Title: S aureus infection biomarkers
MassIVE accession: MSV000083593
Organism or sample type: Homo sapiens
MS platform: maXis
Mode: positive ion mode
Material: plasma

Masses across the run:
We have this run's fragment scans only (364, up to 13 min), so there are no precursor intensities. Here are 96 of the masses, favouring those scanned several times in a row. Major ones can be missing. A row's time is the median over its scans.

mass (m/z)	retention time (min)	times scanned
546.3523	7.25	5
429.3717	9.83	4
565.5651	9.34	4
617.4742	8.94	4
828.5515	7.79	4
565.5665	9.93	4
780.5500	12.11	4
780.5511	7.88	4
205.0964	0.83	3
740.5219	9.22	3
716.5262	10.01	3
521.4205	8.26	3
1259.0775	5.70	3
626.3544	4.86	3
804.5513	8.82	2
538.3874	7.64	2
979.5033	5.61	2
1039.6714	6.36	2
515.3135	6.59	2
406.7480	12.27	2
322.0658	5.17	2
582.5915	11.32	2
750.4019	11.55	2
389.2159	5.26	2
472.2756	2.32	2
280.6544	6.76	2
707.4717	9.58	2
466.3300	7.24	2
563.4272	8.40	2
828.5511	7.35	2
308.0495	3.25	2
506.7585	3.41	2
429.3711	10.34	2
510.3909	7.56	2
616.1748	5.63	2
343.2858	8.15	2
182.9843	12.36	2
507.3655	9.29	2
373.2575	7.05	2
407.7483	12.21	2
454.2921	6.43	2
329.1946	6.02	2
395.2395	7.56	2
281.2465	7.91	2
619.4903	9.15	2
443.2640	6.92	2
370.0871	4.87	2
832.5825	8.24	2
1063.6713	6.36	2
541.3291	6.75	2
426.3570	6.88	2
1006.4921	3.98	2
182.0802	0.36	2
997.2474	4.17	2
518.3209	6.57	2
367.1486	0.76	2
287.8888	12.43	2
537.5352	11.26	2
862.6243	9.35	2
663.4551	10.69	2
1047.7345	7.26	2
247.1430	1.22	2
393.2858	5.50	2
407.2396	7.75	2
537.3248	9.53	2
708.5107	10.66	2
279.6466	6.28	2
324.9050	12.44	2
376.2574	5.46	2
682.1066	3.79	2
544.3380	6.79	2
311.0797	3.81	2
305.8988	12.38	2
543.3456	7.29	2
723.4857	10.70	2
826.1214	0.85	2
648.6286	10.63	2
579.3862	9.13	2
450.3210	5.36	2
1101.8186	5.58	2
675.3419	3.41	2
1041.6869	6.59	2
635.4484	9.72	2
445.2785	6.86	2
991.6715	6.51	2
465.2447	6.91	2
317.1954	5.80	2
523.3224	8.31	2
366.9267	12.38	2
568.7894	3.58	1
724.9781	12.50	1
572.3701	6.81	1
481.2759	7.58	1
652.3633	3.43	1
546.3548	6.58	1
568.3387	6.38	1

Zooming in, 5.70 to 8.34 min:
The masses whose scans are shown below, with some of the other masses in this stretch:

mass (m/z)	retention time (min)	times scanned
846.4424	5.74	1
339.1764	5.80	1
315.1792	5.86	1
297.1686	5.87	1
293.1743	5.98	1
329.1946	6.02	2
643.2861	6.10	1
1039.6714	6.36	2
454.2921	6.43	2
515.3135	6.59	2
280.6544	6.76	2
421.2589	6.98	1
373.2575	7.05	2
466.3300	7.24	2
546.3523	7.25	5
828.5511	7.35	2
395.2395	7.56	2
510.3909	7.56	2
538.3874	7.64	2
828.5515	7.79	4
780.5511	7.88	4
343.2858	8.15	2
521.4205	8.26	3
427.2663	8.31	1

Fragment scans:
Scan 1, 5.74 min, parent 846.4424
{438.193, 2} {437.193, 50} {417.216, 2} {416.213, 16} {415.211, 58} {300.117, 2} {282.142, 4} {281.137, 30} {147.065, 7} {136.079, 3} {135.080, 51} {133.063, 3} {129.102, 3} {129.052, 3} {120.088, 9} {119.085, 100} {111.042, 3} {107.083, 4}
Ion formula probably C48H64NO12+. Another ion of the same compound would help confirm this.
Peak assignments: 437.193 C26H29O6+ | 415.211 C24H31O6+ | 281.137 C15H21O5+ | 147.065 C6H11O4+ | 135.080 C9H11O+ | 119.085 C9H11+

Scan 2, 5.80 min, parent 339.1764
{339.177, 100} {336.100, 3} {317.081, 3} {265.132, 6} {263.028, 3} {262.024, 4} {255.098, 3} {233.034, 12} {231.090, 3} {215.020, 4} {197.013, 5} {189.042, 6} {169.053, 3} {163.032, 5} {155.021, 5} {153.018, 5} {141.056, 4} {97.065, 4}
Composition C16H28NaO6+; not identified further. Another ion of the same compound would help confirm this.

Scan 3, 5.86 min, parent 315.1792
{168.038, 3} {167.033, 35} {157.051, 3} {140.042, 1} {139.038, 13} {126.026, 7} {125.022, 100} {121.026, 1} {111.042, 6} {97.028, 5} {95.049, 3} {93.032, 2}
Ion formula probably C16H27O6+.
Peak assignments: 167.033 C8H7O4+ | 139.038 C7H7O3+ (C9H20O3 lost) | 125.022 C6H5O3+ (C10H22O3 lost) | 97.028 C5H5O2+

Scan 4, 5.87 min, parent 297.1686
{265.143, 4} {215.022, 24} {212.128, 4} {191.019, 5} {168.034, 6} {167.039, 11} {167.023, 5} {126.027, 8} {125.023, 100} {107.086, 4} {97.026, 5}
Low-mass fragments fit 125.023 C6H5O3+. Tentative formulas, best first: C16H25O5+ 0.40.

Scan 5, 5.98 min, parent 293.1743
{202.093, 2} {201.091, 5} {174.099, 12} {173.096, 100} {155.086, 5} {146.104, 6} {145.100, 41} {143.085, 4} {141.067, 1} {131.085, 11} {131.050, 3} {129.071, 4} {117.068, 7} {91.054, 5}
C17H25O4+; most likely C17H24O4 as [M+H]+. No structure assigned.
Chance of each structure for C17H24O4 [M+H]+: diethyl 2-benzylhexanedioate, CCOC(=O)CCCC(Cc1ccccc1)C(=O)OCC, p=0.07 | diethyl 2-ethyl-2-(2-phenylethyl)propanedioate, CCOC(=O)C(CC)(CCc1ccccc1)C(=O)OCC, p=0.04 | not listed, p=0.89
Peak assignments: 173.096 C12H13O+ (C5H12O3 lost) | 145.100 C11H13+ (C6H12O4 lost) | 131.085 C10H11+ (C7H14O4 lost) | 91.054 C7H7+

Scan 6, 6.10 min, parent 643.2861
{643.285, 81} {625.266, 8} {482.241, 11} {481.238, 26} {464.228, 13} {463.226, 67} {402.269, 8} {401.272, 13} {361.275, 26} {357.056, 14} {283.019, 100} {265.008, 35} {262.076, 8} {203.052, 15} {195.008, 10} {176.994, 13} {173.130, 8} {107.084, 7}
A weak lead: LPI 20:4, C29H49O12P, [M+Na]+.
Peak assignments: 643.285 C29H49NaO12P+ precursor | 265.008 C6H11NaO8P+ | 203.052 C6H12NaO6+

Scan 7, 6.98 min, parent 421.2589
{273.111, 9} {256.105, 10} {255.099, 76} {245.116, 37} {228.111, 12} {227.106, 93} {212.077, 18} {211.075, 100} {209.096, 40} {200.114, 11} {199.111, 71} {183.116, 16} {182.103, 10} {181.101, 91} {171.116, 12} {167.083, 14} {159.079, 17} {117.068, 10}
Low-mass fragments fit 171.116 C13H15+.

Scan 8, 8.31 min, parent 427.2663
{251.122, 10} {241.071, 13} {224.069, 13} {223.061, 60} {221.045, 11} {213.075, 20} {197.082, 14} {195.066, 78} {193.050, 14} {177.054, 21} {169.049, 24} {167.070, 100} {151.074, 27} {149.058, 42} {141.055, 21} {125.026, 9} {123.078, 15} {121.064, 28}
Ion formula probably C23H39O7+.
Peak assignments: 241.071 C11H13O6+ (C12H26O lost) | 221.045 C11H9O5+ | 213.075 C10H13O5+ | 193.050 C10H9O4+ | 177.054 C10H9O3+ | 169.049 C8H9O4+ | 167.070 C9H11O3+ | 151.074 C9H11O2+ | 141.055 C7H9O3+ | 121.064 C8H9O+

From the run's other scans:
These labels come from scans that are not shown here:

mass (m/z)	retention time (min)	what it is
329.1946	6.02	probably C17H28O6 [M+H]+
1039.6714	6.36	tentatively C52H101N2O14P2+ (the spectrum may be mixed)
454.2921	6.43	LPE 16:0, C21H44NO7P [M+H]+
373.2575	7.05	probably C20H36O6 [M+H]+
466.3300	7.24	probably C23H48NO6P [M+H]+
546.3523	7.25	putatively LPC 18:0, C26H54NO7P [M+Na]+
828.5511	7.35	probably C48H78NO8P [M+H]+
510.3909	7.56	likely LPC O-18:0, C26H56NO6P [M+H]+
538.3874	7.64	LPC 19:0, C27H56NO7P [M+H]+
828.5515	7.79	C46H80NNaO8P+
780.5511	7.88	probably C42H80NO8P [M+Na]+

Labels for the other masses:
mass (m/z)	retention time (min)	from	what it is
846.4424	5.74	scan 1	tentatively C48H64NO12+
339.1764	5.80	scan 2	probably C16H28NaO6+
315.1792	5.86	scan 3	tentatively C16H27O6+
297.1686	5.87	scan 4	no label
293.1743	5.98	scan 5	probably C17H24O4 [M+H]+
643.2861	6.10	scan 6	tentatively LPI 20:4, C29H49O12P [M+Na]+
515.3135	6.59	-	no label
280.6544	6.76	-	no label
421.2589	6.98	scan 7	no label
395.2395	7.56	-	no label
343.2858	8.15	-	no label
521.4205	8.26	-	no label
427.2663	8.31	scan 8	tentatively C23H39O7+